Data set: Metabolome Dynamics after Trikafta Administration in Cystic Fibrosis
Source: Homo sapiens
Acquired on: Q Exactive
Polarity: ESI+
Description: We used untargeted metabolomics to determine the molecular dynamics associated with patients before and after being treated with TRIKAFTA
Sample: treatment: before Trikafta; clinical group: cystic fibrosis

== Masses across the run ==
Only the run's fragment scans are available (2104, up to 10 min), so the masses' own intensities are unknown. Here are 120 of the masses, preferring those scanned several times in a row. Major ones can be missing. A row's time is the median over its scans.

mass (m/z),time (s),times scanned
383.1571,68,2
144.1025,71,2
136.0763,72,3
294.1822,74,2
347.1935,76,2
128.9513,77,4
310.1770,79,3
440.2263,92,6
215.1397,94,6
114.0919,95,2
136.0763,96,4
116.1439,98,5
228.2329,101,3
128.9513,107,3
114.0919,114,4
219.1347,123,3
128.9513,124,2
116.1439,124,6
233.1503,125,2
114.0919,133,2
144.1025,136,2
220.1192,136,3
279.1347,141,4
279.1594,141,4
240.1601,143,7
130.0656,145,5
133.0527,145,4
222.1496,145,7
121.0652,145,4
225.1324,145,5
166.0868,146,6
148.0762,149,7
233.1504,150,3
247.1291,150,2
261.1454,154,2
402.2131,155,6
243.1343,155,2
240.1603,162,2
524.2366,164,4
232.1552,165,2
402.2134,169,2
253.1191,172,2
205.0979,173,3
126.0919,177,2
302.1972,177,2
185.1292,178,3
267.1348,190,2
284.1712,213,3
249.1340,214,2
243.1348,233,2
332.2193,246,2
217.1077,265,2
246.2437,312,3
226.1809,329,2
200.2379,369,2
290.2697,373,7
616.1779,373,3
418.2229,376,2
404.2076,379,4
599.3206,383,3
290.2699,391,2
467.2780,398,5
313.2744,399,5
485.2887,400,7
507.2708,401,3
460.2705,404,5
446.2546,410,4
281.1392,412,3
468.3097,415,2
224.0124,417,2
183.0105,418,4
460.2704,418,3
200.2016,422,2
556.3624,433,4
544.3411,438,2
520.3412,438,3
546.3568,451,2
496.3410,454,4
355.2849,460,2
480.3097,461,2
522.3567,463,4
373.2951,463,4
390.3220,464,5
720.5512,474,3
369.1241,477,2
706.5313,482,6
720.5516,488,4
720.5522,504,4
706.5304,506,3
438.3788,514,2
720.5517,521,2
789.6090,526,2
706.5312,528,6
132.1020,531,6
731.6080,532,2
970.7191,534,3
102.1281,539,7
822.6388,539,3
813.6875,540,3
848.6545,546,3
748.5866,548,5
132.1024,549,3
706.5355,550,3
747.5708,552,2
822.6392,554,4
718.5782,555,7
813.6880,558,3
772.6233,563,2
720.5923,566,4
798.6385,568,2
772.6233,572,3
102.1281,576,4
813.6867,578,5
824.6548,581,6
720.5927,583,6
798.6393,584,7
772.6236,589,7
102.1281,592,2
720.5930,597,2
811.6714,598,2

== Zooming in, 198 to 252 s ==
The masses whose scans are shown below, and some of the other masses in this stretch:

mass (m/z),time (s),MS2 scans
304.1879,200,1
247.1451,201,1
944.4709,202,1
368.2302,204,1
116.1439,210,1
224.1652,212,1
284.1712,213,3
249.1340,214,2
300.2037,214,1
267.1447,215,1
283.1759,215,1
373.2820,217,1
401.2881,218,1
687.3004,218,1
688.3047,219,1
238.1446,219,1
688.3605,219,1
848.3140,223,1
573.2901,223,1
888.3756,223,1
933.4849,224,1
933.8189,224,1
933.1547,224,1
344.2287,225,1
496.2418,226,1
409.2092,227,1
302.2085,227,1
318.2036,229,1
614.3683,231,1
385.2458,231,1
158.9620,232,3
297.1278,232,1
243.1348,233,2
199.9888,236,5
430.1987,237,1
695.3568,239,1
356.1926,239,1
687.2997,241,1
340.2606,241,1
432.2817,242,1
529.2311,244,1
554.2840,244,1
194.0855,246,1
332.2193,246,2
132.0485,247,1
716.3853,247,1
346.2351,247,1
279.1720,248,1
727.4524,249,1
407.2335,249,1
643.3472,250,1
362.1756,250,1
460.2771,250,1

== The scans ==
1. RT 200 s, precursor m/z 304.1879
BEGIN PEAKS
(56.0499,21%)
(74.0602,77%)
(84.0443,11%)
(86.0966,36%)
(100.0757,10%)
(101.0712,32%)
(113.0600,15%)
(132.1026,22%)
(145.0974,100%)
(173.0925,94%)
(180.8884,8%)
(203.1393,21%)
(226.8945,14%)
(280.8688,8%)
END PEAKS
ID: C13H26N3O5+; most likely C13H25N3O5 as [M+H]+. No structure assigned. Class: Polypeptides.
Fragment ions:
56.0499 = C3H6N+
74.0602 = C3H8NO+
84.0443 = C4H6NO+
86.0966 = C5H12N+
100.0757 = C5H10NO+
101.0712 = C4H9N2O+
113.0600 = C6H9O2+ (C7H17N3O3 lost)
132.1026 = C6H14NO2+ (C7H12N2O3 lost)
145.0974 = C6H13N2O2+ (C7H13NO3 lost)
173.0925 = C7H13N2O3+ (C6H13NO2 lost)
203.1393 = C9H19N2O3+ (C4H7NO2 lost)
Structure candidates for C13H25N3O5 [M+H]+, most likely first:
Thr-Ala-Ile, CCC(C)C(NC(=O)C(C)NC(=O)C(N)C(C)O)C(=O)O, p=0.26
Thr-Ala-Leu, CC(C)CC(NC(=O)C(C)NC(=O)C(N)C(C)O)C(=O)O, p=0.09
not listed, p=0.65

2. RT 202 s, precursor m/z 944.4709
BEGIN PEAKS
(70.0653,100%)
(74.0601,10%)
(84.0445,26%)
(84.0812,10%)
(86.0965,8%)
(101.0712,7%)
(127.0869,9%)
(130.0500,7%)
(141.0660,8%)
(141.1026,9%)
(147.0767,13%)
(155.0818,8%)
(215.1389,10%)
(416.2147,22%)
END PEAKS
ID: Fragments with one fitting formula: 147.0767 C5H11N2O3+, 141.0660 C6H9N2O2+, 130.0500 C5H8NO3+, 101.0712 C4H9N2O+, 86.0965 C5H12N+, 84.0812 C5H10N+, 84.0445 C4H6NO+, 74.0601 C3H8NO+, 70.0653 C4H8N+.

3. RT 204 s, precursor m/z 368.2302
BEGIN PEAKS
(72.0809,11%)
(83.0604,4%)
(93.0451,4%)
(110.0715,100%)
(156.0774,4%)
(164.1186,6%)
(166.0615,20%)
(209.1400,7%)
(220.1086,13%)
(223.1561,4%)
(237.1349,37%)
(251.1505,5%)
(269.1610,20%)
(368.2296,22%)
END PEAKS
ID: Tentatively CC(C)CC(NC(=O)C(Cc1cnc[nH]1)NC(=O)C(N)C(C)C)C(=O)O or a related isomer (C17H29N5O4, [M+H]+). Class: Polypeptides.
Fragment ions:
72.0809 = C4H10N+
83.0604 = C4H7N2+
110.0715 = C5H8N3+
156.0774 = C6H10N3O2+
164.1186 = C9H14N3+
166.0615 = C7H8N3O2+
209.1400 = C10H17N4O+ (C7H13NO3 lost)
220.1086 = C11H14N3O2+ (C6H16N2O2 lost)
223.1561 = C11H19N4O+ (C6H11NO3 lost)
237.1349 = C11H17N4O2+ (C6H13NO2 lost)
251.1505 = C12H19N4O2+ (C5H11NO2 lost)
269.1610 = C12H21N4O3+ (C5H9NO lost)
368.2296 = C17H30N5O4+ precursor
Structure candidates for C17H29N5O4 [M+H]+, most likely first:
CCC(C)C(NC(=O)C(Cc1cnc[nH]1)NC(=O)C(N)C(C)C)C(=O)O, p=0.12
CC(C)CC(NC(=O)C(Cc1cnc[nH]1)NC(=O)C(N)C(C)C)C(=O)O, p=0.12
not listed, p=0.76

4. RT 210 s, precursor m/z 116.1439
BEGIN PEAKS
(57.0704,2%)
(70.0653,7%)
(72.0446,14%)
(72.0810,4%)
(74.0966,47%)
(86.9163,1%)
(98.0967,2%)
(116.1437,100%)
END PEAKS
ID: C7H18N+; most likely C7H17N as [M+H]+. No structure assigned. Class: Organonitrogen compounds.
Fragment ions:
57.0704 = C4H9+ (C3H9N lost)
72.0810 = C4H10N+ (C3H8 lost)
74.0966 = C4H12N+ (C3H6 lost)
116.1437 = C7H18N+ precursor

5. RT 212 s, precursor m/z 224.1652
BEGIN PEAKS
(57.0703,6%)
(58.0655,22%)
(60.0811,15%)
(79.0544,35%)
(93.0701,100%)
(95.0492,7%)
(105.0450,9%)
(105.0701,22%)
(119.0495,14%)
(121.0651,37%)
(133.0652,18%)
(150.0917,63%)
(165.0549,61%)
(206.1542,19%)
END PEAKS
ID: Ion formula C13H22NO2+; adduct and structure open.
Fragment ions:
57.0703 = C4H9+ (C9H13NO2 lost)
58.0655 = C3H8N+ (C10H14O2 lost)
60.0811 = C3H10N+ (C10H12O2 lost)
79.0544 = C6H7+ (C7H15NO2 lost)
93.0701 = C7H9+ (C6H13NO2 lost)
95.0492 = C6H7O+ (C7H15NO lost)
105.0701 = C8H9+ (C5H13NO2 lost)
119.0495 = C8H7O+
121.0651 = C8H9O+ (C5H13NO lost)
150.0917 = C9H12NO+ (C4H10O lost)
206.1542 = C13H20NO+ (H2O lost)

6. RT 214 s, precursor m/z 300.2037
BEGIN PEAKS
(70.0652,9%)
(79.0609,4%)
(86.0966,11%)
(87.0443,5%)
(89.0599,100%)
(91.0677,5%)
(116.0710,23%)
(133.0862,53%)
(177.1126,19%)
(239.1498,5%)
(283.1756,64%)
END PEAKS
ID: Ion formula C12H30NO7+; adduct and structure open. Class: Organooxygen compounds.
Fragment ions:
87.0443 = C4H7O2+
89.0599 = C4H9O2+
133.0862 = C6H13O3+
239.1498 = C10H23O6+ (C2H7NO lost)
283.1756 = C12H27O7+ (NH3 lost)

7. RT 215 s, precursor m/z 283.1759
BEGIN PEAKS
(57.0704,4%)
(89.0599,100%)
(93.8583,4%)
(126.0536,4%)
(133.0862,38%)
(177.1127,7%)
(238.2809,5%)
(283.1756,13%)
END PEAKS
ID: [M+H]+ of C12H26O7, probably Hexaethylene glycol, OCCOCCOCCOCCOCCOCCO. Class: Organooxygen compounds.
Fragment ions:
57.0704 = C4H9+
89.0599 = C4H9O2+ (piece *CCOCCO)
133.0862 = C6H13O3+ (piece *CCOCCOCCO)
177.1127 = C8H17O4+ (piece *CCOCCOCCOCCO)
283.1756 = C12H27O7+ precursor
Structure candidates for C12H26O7 [M+H]+, most likely first:
Hexaethylene glycol, OCCOCCOCCOCCOCCOCCO, p=0.82
not listed, p=0.18

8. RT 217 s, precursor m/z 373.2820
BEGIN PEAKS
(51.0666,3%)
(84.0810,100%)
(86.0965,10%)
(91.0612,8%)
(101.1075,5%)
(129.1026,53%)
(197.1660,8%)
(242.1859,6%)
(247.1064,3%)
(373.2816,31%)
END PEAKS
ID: Tentatively Leu-Lys-Leu, CC(C)CC(N)C(=O)NC(CCCCN)C(=O)NC(CC(C)C)C(=O)O or a related isomer (C18H36N4O4, [M+H]+). Class: Polypeptides.
Fragment ions:
84.0810 = C5H10N+
86.0965 = C5H12N+
101.1075 = C5H13N2+
129.1026 = C6H13N2O+
197.1660 = C11H21N2O+ (C7H16N2O3 lost)
242.1859 = C12H24N3O2+ (C6H13NO2 lost)
373.2816 = C18H37N4O4+ precursor

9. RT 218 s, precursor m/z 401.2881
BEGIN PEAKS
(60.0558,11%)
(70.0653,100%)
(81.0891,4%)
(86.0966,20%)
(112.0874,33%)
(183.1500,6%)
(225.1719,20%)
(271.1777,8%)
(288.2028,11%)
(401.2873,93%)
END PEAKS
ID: Tentatively Arg-Ile-Ile, CCC(C)C(NC(=O)C(NC(=O)C(N)CCCN=C(N)N)C(C)CC)C(=O)O or a related isomer (C18H36N6O4, [M+H]+). Class: Polypeptides.
Fragment ions:
70.0653 = C4H8N+
86.0966 = C5H12N+
112.0874 = C5H10N3+
183.1500 = C10H19N2O+
225.1719 = C11H21N4O+ (C7H16N2O3 lost)
271.1777 = C12H23N4O3+ (C6H14N2O lost)
288.2028 = C12H26N5O3+ (C6H11NO lost)
401.2873 = C18H37N6O4+ precursor
Structure candidates for C18H36N6O4 [M+H]+, most likely first:
Arg-Ile-Ile, CCC(C)C(NC(=O)C(NC(=O)C(N)CCCN=C(N)N)C(C)CC)C(=O)O, p=0.11
Arg-Leu-Leu, CC(C)CC(NC(=O)C(CC(C)C)NC(=O)C(N)CCCN=C(N)N)C(=O)O, p=0.05
Arg-Leu-Ile, CCC(C)C(NC(=O)C(CC(C)C)NC(=O)C(N)CCCN=C(N)N)C(=O)O, p=0.04
not listed, p=0.80

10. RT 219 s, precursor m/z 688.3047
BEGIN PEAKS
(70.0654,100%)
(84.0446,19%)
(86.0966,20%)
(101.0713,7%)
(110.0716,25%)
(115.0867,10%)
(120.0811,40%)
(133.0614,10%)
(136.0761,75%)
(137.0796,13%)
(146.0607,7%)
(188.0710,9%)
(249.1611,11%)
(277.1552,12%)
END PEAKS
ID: C32H43N6O11+; most likely C32H42N6O11 as [M+H]+. No structure assigned. What was isolated is the M+1 isotope of that ion.

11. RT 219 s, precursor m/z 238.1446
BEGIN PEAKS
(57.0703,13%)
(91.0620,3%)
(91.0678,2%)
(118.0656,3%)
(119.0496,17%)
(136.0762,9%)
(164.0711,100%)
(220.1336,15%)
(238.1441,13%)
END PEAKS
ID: C13H20NO3+; most likely C13H19NO3 as [M+H]+. No structure assigned.
Fragment ions:
57.0703 = C4H9+ (C9H11NO3 lost)
119.0496 = C8H7O+ (C5H13NO2 lost)
136.0762 = C8H10NO+ (C5H10O2 lost)
164.0711 = C9H10NO2+ (C4H10O lost)
220.1336 = C13H18NO2+ (H2O lost)
238.1441 = C13H20NO3+ precursor
Structure candidates for C13H19NO3 [M+H]+, most likely first:
CC(C)(C)NCC(O)c1ccc(O)c(C=O)c1, p=0.49
CC(C)(C)NC(O)Cc1ccc(O)c(C=O)c1, p=0.07
not listed, p=0.44

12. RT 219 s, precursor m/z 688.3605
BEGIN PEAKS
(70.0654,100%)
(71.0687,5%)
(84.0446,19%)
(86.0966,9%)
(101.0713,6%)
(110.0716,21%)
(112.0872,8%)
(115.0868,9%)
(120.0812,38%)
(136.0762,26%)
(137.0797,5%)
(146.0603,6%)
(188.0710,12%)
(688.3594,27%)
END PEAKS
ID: Fragments with one fitting formula: 136.0762 C8H10NO+, 120.0812 C8H10N+, 115.0868 C5H11N2O+, 101.0713 C4H9N2O+, 86.0966 C5H12N+, 84.0446 C4H6NO+, 70.0654 C4H8N+.

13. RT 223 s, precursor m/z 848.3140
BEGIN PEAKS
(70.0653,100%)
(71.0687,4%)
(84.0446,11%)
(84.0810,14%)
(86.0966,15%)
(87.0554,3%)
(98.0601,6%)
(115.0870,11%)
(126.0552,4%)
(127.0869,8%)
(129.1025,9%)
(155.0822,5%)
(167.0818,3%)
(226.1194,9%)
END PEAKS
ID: Fragments with one fitting formula: 115.0870 C5H11N2O+, 86.0966 C5H12N+, 84.0810 C5H10N+, 84.0446 C4H6NO+, 70.0653 C4H8N+.

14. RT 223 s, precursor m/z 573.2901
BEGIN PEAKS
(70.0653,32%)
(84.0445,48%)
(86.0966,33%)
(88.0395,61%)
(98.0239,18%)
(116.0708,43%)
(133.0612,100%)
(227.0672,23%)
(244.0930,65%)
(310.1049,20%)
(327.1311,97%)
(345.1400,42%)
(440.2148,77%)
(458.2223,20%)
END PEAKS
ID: Fragments with one fitting formula: 116.0708 C5H10NO2+, 98.0239 C4H4NO2+, 88.0395 C3H6NO2+, 86.0966 C5H12N+, 84.0445 C4H6NO+, 70.0653 C4H8N+.

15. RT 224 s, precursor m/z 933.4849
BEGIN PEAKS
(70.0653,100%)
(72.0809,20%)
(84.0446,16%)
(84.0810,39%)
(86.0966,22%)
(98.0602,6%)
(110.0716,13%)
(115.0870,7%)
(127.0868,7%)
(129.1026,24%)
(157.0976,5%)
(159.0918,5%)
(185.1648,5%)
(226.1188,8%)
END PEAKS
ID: Fragments with one fitting formula: 115.0870 C5H11N2O+, 86.0966 C5H12N+, 84.0810 C5H10N+, 84.0446 C4H6NO+, 72.0809 C4H10N+, 70.0653 C4H8N+.

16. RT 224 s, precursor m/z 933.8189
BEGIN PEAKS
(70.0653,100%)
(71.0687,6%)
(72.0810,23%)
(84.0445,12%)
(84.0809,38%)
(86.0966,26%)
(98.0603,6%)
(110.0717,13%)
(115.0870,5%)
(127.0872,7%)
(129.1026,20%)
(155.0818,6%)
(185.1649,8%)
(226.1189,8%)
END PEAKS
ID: Fragments with one fitting formula: 127.0872 C6H11N2O+, 115.0870 C5H11N2O+, 86.0966 C5H12N+, 84.0809 C5H10N+, 84.0445 C4H6NO+, 72.0810 C4H10N+, 70.0653 C4H8N+.

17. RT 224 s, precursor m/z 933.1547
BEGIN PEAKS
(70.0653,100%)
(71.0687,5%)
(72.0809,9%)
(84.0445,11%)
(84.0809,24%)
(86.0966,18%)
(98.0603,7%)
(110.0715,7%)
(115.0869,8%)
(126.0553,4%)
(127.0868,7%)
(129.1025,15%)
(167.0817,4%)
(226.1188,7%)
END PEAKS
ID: Fragments with one fitting formula: 115.0869 C5H11N2O+, 86.0966 C5H12N+, 84.0809 C5H10N+, 84.0445 C4H6NO+, 72.0809 C4H10N+, 70.0653 C4H8N+.

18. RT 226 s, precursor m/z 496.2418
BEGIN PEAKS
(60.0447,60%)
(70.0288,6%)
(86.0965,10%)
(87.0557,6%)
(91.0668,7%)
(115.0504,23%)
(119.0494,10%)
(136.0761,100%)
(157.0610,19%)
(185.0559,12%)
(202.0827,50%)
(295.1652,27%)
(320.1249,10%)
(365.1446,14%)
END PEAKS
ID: C22H34N5O8+; most likely C22H33N5O8 as [M+H]+. No structure assigned. Class: Polypeptides.
Fragment ions:
60.0447 = C2H6NO+
70.0288 = C3H4NO+
86.0965 = C5H12N+
87.0557 = C3H7N2O+
115.0504 = C4H7N2O2+
119.0494 = C8H7O+
136.0761 = C8H10NO+
157.0610 = C6H9N2O3+
185.0559 = C7H9N2O4+
202.0827 = C7H12N3O4+
295.1652 = C15H23N2O4+
320.1249 = C15H18N3O5+ (C7H16N2O3 lost)
365.1446 = C16H21N4O6+ (C6H13NO2 lost)
Structure candidates for C22H33N5O8 [M+H]+, most likely first:
CC(C)CC(NC(=O)C(Cc1ccc(O)cc1)NC(=O)C(CC(N)=O)NC(=O)C(N)CO)C(=O)O (in silico), p=0.09
CCC(C)C(NC(=O)C(Cc1ccc(O)cc1)NC(=O)C(CC(N)=O)NC(=O)C(N)CO)C(=O)O (in silico), p=0.06
not listed, p=0.85

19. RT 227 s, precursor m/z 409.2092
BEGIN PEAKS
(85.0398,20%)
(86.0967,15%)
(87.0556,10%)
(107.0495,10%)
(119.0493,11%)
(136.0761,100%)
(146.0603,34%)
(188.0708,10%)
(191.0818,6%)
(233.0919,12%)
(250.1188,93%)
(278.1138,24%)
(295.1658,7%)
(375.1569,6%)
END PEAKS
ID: C19H29N4O6+; most likely C19H28N4O6 as [M+H]+. No structure assigned.
Fragment ions:
85.0398 = C3H5N2O+
86.0967 = C5H12N+
87.0556 = C3H7N2O+
107.0495 = C7H7O+
119.0493 = C8H7O+
136.0761 = C8H10NO+
146.0603 = C9H8NO+
188.0708 = C11H10NO2+
191.0818 = C10H11N2O2+
233.0919 = C12H13N2O3+ (C7H16N2O3 lost)
250.1188 = C12H16N3O3+ (C7H13NO3 lost)
278.1138 = C13H16N3O4+ (C6H13NO2 lost)
295.1658 = C15H23N2O4+ (C4H6N2O2 lost)
Structure candidates for C19H28N4O6 [M+H]+, most likely first:
Asn-Tyr-Leu, CC(C)CC(NC(=O)C(Cc1ccc(O)cc1)NC(=O)C(N)CC(N)=O)C(=O)O, p=0.07
Asn-Tyr-Ile, CCC(C)C(NC(=O)C(Cc1ccc(O)cc1)NC(=O)C(N)CC(N)=O)C(=O)O, p=0.04
not listed, p=0.89

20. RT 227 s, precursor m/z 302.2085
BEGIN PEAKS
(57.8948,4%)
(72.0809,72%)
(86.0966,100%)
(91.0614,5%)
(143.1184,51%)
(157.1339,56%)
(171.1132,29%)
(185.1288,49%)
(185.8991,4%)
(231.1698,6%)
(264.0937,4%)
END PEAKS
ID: C14H28N3O4+; most likely C14H27N3O4 as [M+H]+. No structure assigned.
Fragment ions:
72.0809 = C4H10N+
86.0966 = C5H12N+
143.1184 = C7H15N2O+ (C7H13NO3 lost)
157.1339 = C8H17N2O+ (C6H11NO3 lost)
171.1132 = C8H15N2O2+ (C6H13NO2 lost)
185.1288 = C9H17N2O2+ (C5H11NO2 lost)
231.1698 = C11H23N2O3+ (C3H5NO lost)
Structure candidates for C14H27N3O4 [M+H]+, most likely first:
Ala-Val-Ile, CCC(C)C(NC(=O)C(NC(=O)C(C)N)C(C)C)C(=O)O, p=0.17
Ala-Val-Leu, CC(C)CC(NC(=O)C(NC(=O)C(C)N)C(C)C)C(=O)O, p=0.12
not listed, p=0.71

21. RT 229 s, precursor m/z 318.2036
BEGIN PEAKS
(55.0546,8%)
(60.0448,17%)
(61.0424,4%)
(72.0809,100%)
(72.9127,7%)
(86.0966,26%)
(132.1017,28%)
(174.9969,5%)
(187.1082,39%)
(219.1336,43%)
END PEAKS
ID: C14H28N3O5+; most likely C14H27N3O5 as [M+H]+. No structure assigned.
Fragment ions:
55.0546 = C4H7+
60.0448 = C2H6NO+
72.0809 = C4H10N+
86.0966 = C5H12N+
132.1017 = C6H14NO2+ (C8H14N2O3 lost)
187.1082 = C8H15N2O3+ (C6H13NO2 lost)
219.1336 = C9H19N2O4+ (C5H9NO lost)

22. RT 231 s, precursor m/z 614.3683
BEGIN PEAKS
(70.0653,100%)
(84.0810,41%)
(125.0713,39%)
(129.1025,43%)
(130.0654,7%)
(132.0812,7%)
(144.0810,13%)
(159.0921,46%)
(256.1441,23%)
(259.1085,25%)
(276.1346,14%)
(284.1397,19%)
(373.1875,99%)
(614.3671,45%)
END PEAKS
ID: C31H48N7O6+; most likely C31H47N7O6 as [M+H]+. No structure assigned.
Fragment ions:
70.0653 = C4H8N+
84.0810 = C5H10N+
125.0713 = C6H9N2O+
129.1025 = C6H13N2O+
130.0654 = C9H8N+
132.0812 = C9H10N+
144.0810 = C10H10N+
159.0921 = C10H11N2+
256.1441 = C15H18N3O+
259.1085 = C14H15N2O3+
276.1346 = C14H18N3O3+
284.1397 = C16H18N3O2+
373.1875 = C19H25N4O4+
614.3671 = C31H48N7O6+ precursor

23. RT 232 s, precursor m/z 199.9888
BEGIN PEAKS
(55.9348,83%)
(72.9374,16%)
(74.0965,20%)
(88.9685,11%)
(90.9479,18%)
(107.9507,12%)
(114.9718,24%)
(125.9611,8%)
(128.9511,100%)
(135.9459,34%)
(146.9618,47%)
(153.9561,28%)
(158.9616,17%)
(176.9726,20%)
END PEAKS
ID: Reads as inorganic or metal-containing ion.

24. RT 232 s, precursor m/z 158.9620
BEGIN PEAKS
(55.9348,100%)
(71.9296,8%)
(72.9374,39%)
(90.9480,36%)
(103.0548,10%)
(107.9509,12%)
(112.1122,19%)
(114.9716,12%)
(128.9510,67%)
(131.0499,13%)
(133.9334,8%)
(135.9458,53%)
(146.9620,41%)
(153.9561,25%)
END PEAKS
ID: Reads as salt cluster ion.

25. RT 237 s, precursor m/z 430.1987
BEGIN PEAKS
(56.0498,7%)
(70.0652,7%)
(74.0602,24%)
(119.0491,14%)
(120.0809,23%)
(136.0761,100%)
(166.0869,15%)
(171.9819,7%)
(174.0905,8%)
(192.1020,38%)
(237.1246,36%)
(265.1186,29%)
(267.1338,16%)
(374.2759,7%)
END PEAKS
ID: Likely Tyr-Thr-Phe, CC(O)C(NC(=O)C(N)Cc1ccc(O)cc1)C(=O)NC(Cc1ccccc1)C(=O)O or a close isomer (C22H27N3O6, [M+H]+).
Fragment ions:
56.0498 = C3H6N+
70.0652 = C4H8N+
74.0602 = C3H8NO+
119.0491 = C8H7O+
120.0809 = C8H10N+
136.0761 = C8H10NO+
166.0869 = C9H12NO2+
192.1020 = C11H14NO2+
237.1246 = C12H17N2O3+ (C10H11NO3 lost)
265.1186 = C13H17N2O4+ (C9H11NO2 lost)
267.1338 = C13H19N2O4+ (C9H9NO2 lost)

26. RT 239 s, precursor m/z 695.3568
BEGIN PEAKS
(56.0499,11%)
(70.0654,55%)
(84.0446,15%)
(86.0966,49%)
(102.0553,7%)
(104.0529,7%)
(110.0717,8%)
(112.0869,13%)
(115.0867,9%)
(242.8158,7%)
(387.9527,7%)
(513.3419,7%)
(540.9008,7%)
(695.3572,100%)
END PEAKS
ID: Tentative composition C38H51N2O10+. This ion alone may not settle the call.
Fragment ions:
56.0499 = C3H6N+
70.0654 = C4H8N+
84.0446 = C4H6NO+
86.0966 = C5H12N+
102.0553 = C4H8NO2+
115.0867 = C5H11N2O+
695.3572 = C38H51N2O10+ precursor

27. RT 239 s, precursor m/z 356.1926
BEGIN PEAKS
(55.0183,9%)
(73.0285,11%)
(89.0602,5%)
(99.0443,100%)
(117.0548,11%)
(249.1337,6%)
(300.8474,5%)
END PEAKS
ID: Tentatively O=C(O)CCOCCOCCOCCOCCOCCC(=O)O (C14H26O9, [M+NH4]+). Class: Carboxylic acids and derivatives.
Fragment ions:
55.0183 = C3H3O+
73.0285 = C3H5O2+
89.0602 = C4H9O2+
99.0443 = C5H7O2+
117.0548 = C5H9O3+
249.1337 = C11H21O6+ (C3H9NO3 lost)
Structure candidates for C14H26O9 [M+NH4]+, most likely first:
O=C(O)CCOCCOCCOCCOCCOCCC(=O)O, p=0.52
not listed, p=0.48

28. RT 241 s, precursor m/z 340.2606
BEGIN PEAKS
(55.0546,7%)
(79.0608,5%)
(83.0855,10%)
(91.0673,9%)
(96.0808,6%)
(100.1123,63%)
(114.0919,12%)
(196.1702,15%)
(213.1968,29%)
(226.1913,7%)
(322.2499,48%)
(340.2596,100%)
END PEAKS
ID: C18H34N3O3+; most likely C18H33N3O3 as [M+H]+. No structure assigned.
Fragment ions:
55.0546 = C4H7+
83.0855 = C6H11+
96.0808 = C6H10N+
100.1123 = C6H14N+
114.0919 = C6H12NO+
196.1702 = C12H22NO+ (C6H12N2O2 lost)
213.1968 = C12H25N2O+ (C6H9NO2 lost)
226.1913 = C12H24N3O+ (C6H10O2 lost)
322.2499 = C18H32N3O2+ (H2O lost)
340.2596 = C18H34N3O3+ precursor
Structure candidates for C18H33N3O3 [M+H]+, most likely first:
O=C1CCCCCNC(=O)CCCCC(=O)NCCCCCCN1 (in silico), p=0.19
O=C1CCCCCNC(=O)CCCCCNC(=O)CCCCCN1, p=0.07
not listed, p=0.74

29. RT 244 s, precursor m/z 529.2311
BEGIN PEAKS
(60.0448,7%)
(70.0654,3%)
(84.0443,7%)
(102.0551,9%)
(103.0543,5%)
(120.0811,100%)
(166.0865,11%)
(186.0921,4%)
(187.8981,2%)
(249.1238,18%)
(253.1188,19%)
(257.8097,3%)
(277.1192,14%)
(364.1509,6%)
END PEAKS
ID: C26H33N4O8+; most likely C26H32N4O8 as [M+H]+. No structure assigned. Class: Polypeptides.
Fragment ions:
60.0448 = C2H6NO+
84.0443 = C4H6NO+
102.0551 = C4H8NO2+
103.0543 = C8H7+
120.0811 = C8H10N+
166.0865 = C9H12NO2+
249.1238 = C13H17N2O3+
253.1188 = C12H17N2O4+
277.1192 = C14H17N2O4+
364.1509 = C17H22N3O6+ (C9H11NO2 lost)
Structure candidates for C26H32N4O8 [M+H]+, most likely first:
NC(Cc1ccccc1)C(=O)NC(CCC(=O)O)C(=O)NC(CO)C(=O)NC(Cc1ccccc1)C(=O)O (in silico), p=0.22
not listed, p=0.78

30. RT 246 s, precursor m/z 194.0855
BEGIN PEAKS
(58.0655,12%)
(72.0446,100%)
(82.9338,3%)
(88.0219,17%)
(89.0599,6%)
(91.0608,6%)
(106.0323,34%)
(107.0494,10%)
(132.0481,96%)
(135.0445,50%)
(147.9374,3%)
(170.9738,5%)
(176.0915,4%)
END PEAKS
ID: C7H16NO3S+; most likely C7H15NO3S as [M+H]+. No structure assigned.
Fragment ions:
58.0655 = C3H8N+ (C4H8O3S lost)
72.0446 = C3H6NO+ (C4H10O2S lost)
88.0219 = C3H6NS+ (C4H10O3 lost)
89.0599 = C4H9O2+ (C3H7NOS lost)
106.0323 = C3H8NOS+ (C4H8O2 lost)
107.0494 = C7H7O+
132.0481 = C5H10NOS+ (C2H6O2 lost)
Structure candidates for C7H15NO3S [M+H]+, most likely first:
CN(C)C(=S)OCCOCCO (in silico), p=0.10
CC(OCCO)SC(=O)N(C)C (in silico), p=0.03
not listed, p=0.87

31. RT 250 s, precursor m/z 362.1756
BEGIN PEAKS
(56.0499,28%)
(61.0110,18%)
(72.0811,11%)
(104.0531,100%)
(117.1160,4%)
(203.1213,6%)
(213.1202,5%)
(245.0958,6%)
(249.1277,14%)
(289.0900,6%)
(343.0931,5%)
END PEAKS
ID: C15H28N3O5S+; most likely C15H27N3O5S as [M+H]+. No structure assigned. Class: Carboxylic acids and derivatives.
Fragment ions:
56.0499 = C3H6N+
61.0110 = C2H5S+
72.0811 = C4H10N+
104.0531 = C4H10NS+
203.1213 = C9H19N2OS+ (C6H9NO4 lost)
245.0958 = C10H17N2O3S+ (C5H11NO2 lost)
249.1277 = C10H21N2O3S+ (C5H7NO2 lost)
Structure candidates for C15H27N3O5S [M+H]+, most likely first:
CSCCC(NC(=O)C(C)NC(C)=O)C(=O)NC(C(=O)O)C(C)C (in silico), p=0.15
not listed, p=0.85

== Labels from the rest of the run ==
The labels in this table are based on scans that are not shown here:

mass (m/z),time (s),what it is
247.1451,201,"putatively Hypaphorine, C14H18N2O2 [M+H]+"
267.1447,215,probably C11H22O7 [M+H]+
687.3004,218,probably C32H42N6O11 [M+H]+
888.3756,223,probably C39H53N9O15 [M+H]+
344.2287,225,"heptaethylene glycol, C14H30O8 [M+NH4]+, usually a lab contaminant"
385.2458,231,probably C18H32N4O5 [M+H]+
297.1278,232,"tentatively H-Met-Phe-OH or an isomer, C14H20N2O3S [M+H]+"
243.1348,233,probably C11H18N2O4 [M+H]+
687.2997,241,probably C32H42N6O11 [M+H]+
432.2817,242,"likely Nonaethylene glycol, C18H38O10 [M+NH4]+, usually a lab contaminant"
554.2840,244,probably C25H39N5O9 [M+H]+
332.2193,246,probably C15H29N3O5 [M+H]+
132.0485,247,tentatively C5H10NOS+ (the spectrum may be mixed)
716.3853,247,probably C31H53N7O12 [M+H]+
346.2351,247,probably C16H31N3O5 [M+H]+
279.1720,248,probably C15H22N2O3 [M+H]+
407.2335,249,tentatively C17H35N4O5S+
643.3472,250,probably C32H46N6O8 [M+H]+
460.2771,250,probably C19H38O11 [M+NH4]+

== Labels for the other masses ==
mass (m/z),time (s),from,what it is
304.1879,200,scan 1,probably C13H25N3O5 [M+H]+
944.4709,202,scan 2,unassigned
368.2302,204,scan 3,"tentatively CC(C)CC(NC(=O)C(Cc1cnc[nH]1)NC(=O)C(N)C(C)C)C(=O)O or an isomer, C17H29N5O4 [M+H]+"
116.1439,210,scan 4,probably C7H17N [M+H]+
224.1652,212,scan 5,C13H22NO2+
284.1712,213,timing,probably [M+NH4]+ of the molecule that gives 267.1447 (C11H22O7)
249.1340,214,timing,probably [M+H-H2O]+ of the molecule that gives 267.1447 (C11H22O7)
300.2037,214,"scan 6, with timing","probably [M+NH4]+ of the molecule that gives 283.1759 (likely Hexaethylene glycol), usually a lab contaminant"
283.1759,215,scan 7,"likely Hexaethylene glycol, C12H26O7 [M+H]+, usually a lab contaminant"
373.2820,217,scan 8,"tentatively Leu-Lys-Leu or an isomer, C18H36N4O4 [M+H]+"
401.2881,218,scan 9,"tentatively Arg-Ile-Ile or an isomer, C18H36N6O4 [M+H]+"
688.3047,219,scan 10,perhaps an isotope peak of C32H43N6O11+
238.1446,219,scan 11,probably C13H19NO3 [M+H]+
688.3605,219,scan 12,unassigned
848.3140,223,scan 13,unassigned
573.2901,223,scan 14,unassigned
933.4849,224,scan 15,unassigned
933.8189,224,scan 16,unassigned
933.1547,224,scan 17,unassigned
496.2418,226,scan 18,probably C22H33N5O8 [M+H]+
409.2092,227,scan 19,probably C19H28N4O6 [M+H]+
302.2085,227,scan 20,probably C14H27N3O4 [M+H]+
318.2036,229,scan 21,probably C14H27N3O5 [M+H]+
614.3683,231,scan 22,probably C31H47N7O6 [M+H]+
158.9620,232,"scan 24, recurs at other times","probably a salt cluster ion (perhaps background, or a peak's tail)"
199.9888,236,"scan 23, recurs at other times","probably an inorganic or metal-containing ion (perhaps background, or a peak's tail)"
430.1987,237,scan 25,"likely Tyr-Thr-Phe or an isomer, C22H27N3O6 [M+H]+"
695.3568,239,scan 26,tentatively C38H51N2O10+
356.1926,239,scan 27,"tentatively O=C(O)CCOCCOCCOCCOCCOCCC(=O)O, C14H26O9 [M+NH4]+, usually a lab contaminant"
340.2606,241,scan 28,probably C18H33N3O3 [M+H]+
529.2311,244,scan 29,probably C26H32N4O8 [M+H]+
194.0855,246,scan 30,probably C7H15NO3S [M+H]+
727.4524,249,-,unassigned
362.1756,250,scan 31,probably C15H27N3O5S [M+H]+

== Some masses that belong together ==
- At 215 s, 3 masses probably come from one molecule, C11H22O7: 267.1447 [M+H]+, 284.1712 [M+NH4]+ and 249.1340 [M+H-H2O]+.
- At 215 s, 2 masses probably come from one molecule, likely Hexaethylene glycol (C12H26O7), usually a lab contaminant: 283.1759 [M+H]+ and 300.2037 [M+NH4]+.